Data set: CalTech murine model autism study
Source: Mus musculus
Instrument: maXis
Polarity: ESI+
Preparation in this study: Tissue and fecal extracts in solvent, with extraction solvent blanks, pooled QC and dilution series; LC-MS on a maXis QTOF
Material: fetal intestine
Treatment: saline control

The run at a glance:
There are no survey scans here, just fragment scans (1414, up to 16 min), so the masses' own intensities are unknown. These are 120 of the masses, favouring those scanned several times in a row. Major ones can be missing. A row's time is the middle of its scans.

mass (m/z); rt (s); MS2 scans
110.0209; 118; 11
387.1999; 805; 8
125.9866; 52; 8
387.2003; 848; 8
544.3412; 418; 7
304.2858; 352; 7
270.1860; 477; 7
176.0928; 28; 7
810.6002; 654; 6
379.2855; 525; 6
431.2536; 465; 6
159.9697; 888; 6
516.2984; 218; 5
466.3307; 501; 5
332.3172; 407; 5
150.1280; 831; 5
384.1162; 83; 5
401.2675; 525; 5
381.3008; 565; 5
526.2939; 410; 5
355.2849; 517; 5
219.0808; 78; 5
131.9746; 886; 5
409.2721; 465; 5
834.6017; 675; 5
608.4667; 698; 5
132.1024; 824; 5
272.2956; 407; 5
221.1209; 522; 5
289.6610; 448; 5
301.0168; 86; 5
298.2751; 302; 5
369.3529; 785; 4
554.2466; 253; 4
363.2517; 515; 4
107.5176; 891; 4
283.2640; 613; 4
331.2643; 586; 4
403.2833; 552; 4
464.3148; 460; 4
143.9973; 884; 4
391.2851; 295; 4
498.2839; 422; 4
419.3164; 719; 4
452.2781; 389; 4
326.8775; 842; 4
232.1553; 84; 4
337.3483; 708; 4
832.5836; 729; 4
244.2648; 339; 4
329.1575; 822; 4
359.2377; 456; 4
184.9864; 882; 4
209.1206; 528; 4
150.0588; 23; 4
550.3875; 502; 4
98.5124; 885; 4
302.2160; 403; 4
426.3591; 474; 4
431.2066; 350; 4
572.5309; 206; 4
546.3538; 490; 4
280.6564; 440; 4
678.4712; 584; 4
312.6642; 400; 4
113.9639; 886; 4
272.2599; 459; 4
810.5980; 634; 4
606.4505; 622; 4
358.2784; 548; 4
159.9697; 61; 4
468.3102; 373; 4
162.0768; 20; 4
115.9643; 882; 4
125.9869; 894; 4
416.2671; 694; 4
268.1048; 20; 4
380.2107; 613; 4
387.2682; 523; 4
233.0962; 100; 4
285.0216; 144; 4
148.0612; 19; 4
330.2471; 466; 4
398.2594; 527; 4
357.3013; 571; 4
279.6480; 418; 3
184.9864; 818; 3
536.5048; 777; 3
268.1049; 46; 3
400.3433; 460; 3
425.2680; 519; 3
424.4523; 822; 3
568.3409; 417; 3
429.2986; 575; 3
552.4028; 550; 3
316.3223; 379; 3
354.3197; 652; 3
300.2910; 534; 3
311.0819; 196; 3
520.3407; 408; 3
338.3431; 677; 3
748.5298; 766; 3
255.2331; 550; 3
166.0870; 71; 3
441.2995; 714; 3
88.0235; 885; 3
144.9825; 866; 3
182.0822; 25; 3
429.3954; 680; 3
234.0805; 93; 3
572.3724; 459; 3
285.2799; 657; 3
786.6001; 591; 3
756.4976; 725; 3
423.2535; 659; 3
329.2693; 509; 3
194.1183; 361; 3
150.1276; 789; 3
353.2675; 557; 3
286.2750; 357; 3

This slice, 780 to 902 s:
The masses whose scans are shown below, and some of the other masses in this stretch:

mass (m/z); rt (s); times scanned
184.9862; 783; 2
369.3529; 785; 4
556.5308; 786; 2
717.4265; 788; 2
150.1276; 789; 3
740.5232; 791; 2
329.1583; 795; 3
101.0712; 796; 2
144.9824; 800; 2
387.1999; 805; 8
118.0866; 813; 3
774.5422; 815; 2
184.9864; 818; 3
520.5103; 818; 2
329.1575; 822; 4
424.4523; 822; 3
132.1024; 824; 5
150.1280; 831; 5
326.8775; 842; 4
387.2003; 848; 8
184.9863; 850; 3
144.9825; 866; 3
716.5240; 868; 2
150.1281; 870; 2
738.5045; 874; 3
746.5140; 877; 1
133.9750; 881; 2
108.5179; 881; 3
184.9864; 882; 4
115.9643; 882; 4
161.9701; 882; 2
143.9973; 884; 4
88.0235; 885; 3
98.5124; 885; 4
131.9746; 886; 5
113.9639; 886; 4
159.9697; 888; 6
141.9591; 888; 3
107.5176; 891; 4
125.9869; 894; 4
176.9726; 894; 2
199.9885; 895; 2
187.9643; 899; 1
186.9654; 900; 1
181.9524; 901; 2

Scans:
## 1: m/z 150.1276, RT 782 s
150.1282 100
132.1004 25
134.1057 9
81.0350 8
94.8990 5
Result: Best ion formula, uncertain: C10H16N+.

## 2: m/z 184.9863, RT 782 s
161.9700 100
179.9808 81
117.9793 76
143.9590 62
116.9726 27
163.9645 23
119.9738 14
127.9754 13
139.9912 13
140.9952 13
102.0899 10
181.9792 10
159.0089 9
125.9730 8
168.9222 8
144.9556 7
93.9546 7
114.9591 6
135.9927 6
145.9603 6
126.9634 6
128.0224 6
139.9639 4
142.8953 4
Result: Reads as inorganic or metal-containing ion.

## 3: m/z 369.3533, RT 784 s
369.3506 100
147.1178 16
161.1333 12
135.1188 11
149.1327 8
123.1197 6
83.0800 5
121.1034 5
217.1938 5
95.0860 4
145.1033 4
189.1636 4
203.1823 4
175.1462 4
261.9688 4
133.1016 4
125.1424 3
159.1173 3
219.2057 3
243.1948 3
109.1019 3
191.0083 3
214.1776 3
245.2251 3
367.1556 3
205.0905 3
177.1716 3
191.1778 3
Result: Best ion formula, uncertain: C27H45+.

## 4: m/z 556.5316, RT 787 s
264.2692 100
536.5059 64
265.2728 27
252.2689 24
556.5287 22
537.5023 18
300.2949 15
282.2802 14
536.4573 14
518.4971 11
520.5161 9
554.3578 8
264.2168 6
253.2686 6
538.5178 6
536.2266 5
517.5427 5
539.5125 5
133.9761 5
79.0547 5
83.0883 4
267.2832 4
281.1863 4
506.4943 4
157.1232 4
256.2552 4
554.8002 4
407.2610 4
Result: Probably Cer 34:0;O3, C34H69NO4, as [M+H]+.

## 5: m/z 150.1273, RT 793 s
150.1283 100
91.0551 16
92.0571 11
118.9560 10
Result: Best ion formula, uncertain: C10H16N+.

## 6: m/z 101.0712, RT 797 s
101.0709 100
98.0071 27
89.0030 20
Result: Best ion formula, uncertain: C4H9N2O+. This scan alone may not settle the call.

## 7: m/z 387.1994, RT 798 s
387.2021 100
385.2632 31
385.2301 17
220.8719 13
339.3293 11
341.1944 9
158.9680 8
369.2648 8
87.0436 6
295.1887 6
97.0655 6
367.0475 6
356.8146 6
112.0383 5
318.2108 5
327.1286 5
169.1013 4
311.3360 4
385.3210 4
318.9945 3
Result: Losses from the precursor: CH2O2 to 341.1944. By mass alone: 169.1013 C13H13+, 97.0655 C6H9O+, 87.0436 C4H7O2+. No confident formula. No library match.

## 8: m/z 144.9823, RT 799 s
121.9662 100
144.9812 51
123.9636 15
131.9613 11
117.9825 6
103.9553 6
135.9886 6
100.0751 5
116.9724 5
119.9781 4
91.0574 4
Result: Reads as inorganic or metal-containing ion.

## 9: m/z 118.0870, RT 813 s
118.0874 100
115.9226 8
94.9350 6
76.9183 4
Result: Best ion formula, uncertain: C5H12NO2+. This scan alone may not settle the call.

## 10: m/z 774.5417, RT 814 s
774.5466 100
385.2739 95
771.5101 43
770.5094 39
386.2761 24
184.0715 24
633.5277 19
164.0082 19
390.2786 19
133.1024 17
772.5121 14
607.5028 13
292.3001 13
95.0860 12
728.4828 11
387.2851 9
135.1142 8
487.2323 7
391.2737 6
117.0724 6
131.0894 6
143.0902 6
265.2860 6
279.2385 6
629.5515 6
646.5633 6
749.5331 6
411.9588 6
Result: Best ion formula, uncertain: C45H77NO7P+. Class: Glycerophospholipids.
Peak formulas, by exact mass:
  95.0860 C7H11+
  133.1024 C10H13+
  292.3001 C20H38N+
  629.5515 C41H73O4+ loss of C4H4NO3P
  633.5277 C43H69O3+ loss of C2H8NO4P
  728.4828 C43H69O7P+•
  774.5466 precursor

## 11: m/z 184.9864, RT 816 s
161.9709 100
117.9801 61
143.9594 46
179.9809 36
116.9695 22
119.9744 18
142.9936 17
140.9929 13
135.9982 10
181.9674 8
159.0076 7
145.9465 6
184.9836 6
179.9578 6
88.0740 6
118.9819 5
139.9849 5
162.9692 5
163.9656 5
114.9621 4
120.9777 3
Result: Reads as inorganic or metal-containing ion.

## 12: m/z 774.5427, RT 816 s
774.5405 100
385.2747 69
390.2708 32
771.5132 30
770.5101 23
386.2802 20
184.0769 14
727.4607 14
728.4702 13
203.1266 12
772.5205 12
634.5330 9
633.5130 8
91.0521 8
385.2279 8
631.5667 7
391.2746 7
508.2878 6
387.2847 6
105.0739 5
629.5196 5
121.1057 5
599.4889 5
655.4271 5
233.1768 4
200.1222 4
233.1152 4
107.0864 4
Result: By mass alone: 107.0864 C8H11+. No confident formula. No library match.

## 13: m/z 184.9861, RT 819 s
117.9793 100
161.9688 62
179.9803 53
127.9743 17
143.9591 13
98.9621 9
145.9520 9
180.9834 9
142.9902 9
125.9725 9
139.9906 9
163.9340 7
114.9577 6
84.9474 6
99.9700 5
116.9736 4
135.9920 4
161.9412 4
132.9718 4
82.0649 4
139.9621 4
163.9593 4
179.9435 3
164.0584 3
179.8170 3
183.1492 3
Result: Reads as inorganic or metal-containing ion.

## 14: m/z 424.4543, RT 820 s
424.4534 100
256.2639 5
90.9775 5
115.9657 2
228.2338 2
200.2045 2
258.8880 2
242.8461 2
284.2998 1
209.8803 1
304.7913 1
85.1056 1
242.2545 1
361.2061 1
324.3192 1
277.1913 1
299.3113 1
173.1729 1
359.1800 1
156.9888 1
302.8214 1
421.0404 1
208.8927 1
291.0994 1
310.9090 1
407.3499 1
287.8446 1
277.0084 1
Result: Best ion formula, uncertain: C28H58NO+. This scan alone may not settle the call.

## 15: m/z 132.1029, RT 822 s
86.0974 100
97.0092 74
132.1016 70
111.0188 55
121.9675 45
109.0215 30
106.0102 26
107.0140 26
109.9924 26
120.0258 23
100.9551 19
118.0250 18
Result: C6H14NO2+; most likely C6H13NO2 as [M+H]+. No structure assigned. Much of the strong signal is not assigned to this ion.

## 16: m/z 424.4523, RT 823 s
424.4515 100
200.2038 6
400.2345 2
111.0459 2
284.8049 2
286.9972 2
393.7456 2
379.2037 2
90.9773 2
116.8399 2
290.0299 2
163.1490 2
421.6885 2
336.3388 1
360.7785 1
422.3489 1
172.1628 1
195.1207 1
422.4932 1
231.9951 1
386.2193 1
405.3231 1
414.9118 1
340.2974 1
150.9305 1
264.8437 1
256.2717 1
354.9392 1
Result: Best ion formula, uncertain: C28H58NO+. This scan alone may not settle the call.

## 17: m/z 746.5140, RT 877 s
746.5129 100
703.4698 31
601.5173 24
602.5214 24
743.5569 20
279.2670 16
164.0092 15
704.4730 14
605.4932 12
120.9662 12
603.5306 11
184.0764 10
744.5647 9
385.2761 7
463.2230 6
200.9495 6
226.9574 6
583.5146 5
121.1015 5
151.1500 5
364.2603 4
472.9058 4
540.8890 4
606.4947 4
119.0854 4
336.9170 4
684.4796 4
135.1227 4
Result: Best ion formula, uncertain: C41H74NNaO7P+.
Peak formulas, by exact mass:
  119.0854 C9H11+
  121.1015 C9H13+
  164.0092 C2H8NNaO4P+
  184.0764 C12H10NO+
  279.2670 C17H36NaO+
  385.2761 C25H37O3+
  463.2230 C23H37NaO6P+
  601.5173 C37H70NaO4+ loss of C4H4NO3P
  703.4698 C39H69NaO7P+ loss of C2H5N
  746.5129 precursor

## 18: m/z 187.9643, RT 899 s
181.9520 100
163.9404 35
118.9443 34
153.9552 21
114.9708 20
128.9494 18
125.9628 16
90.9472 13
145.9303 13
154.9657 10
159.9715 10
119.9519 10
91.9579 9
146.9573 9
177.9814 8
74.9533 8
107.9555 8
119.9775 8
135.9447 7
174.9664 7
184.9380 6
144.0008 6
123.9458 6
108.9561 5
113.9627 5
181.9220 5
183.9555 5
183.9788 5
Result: Reads as inorganic or metal-containing ion.

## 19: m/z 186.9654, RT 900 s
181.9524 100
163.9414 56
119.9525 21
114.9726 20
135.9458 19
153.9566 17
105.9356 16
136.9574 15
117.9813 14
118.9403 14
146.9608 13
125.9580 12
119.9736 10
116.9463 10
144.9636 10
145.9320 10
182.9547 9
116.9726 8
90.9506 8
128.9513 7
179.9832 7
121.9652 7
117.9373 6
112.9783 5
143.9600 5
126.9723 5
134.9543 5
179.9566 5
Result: Reads as inorganic or metal-containing ion.

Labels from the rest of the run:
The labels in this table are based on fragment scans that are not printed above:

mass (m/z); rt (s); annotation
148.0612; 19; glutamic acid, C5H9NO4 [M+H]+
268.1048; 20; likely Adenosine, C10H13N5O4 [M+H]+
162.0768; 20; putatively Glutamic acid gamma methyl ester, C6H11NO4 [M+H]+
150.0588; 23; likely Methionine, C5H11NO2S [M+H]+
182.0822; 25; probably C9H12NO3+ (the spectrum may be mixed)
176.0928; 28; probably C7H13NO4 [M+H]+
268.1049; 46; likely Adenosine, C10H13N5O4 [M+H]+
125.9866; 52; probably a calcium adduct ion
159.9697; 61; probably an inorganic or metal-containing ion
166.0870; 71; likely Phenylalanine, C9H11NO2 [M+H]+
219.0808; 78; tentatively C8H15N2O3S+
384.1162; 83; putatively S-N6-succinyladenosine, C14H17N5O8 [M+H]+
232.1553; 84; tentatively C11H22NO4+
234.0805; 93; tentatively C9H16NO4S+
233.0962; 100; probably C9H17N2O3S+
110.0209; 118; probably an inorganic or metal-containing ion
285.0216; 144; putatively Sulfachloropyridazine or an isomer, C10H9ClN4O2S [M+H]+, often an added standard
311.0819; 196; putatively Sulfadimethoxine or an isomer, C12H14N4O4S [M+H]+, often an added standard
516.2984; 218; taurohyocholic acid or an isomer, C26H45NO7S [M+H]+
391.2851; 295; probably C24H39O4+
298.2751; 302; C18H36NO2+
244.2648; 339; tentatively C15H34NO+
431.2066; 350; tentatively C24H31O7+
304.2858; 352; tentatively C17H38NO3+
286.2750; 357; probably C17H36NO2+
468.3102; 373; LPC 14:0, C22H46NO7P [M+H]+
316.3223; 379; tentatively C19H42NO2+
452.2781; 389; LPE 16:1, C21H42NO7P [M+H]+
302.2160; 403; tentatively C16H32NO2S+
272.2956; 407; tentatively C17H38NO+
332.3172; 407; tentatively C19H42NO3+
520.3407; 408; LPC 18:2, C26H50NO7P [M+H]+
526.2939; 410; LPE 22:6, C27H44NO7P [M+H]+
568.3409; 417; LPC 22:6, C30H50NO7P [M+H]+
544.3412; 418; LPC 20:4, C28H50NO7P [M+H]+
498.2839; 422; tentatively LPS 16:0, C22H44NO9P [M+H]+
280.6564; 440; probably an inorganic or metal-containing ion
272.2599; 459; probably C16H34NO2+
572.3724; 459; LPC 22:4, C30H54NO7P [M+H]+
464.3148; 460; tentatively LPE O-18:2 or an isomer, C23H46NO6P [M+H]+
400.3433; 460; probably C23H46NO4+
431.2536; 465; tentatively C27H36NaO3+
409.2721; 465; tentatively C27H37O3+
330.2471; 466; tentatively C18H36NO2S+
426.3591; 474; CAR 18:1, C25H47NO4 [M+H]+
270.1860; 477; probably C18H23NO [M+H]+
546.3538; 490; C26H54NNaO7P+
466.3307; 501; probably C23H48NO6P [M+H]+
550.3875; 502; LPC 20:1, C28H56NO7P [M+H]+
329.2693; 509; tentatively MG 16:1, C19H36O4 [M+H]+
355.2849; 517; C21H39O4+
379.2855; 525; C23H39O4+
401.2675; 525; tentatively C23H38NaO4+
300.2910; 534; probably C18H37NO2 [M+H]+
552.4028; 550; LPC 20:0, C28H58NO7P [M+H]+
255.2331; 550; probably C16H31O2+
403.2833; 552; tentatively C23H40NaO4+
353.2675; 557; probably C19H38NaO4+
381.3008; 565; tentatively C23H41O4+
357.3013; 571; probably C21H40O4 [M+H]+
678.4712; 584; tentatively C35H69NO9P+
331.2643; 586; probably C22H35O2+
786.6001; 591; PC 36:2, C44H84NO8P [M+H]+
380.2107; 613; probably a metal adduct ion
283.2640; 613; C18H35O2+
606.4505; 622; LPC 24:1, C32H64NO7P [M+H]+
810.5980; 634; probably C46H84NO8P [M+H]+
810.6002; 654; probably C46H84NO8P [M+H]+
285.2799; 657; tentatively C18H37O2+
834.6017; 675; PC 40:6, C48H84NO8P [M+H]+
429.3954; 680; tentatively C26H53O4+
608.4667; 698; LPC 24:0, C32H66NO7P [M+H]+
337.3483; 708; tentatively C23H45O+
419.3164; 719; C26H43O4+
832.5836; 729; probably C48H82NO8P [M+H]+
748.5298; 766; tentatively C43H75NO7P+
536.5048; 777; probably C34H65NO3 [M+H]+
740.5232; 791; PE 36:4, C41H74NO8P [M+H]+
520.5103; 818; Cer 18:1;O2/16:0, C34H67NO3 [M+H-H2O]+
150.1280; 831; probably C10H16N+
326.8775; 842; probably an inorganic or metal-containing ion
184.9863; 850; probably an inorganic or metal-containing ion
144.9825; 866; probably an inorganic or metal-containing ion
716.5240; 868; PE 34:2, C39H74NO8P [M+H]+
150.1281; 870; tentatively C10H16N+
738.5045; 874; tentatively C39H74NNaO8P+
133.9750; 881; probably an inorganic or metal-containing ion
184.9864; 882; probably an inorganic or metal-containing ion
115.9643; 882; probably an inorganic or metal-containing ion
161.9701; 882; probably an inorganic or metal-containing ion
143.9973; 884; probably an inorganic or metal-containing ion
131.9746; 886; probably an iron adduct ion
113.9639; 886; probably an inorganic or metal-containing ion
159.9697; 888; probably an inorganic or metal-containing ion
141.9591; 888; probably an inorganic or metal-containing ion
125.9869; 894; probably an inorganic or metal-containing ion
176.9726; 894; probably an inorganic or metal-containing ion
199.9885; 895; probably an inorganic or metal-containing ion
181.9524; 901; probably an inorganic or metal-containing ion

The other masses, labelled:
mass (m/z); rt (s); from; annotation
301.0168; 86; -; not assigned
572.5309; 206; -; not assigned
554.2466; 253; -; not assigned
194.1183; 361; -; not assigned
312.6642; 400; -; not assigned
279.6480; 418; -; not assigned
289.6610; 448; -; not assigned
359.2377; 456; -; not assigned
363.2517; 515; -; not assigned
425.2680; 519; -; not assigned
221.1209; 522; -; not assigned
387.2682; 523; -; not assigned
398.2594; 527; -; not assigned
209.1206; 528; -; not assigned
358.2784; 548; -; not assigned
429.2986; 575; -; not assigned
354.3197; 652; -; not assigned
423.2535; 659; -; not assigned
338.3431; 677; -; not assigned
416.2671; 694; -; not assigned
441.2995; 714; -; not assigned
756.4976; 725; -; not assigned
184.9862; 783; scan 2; probably an inorganic or metal-containing ion
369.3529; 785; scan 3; tentatively C27H45+
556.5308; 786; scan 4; likely Cer 34:0;O3, C34H69NO4 [M+H]+
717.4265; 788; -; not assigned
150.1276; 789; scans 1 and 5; tentatively C10H16N+
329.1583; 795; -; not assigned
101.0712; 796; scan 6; tentatively C4H9N2O+
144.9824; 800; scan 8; probably an inorganic or metal-containing ion
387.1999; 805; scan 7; not assigned
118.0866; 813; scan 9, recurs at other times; tentatively C5H12NO2+ (perhaps background, or a peak's tail)
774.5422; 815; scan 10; tentatively C45H77NO7P+
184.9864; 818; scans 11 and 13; probably an inorganic or metal-containing ion
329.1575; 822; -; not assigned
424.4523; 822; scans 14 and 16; tentatively C28H58NO+
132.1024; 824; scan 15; probably C6H13NO2 [M+H]+ (the spectrum may be mixed)
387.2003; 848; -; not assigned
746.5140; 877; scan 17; tentatively C41H74NNaO7P+
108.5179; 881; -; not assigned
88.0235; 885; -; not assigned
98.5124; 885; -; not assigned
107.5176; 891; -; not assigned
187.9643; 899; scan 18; probably an inorganic or metal-containing ion
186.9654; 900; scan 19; probably an inorganic or metal-containing ion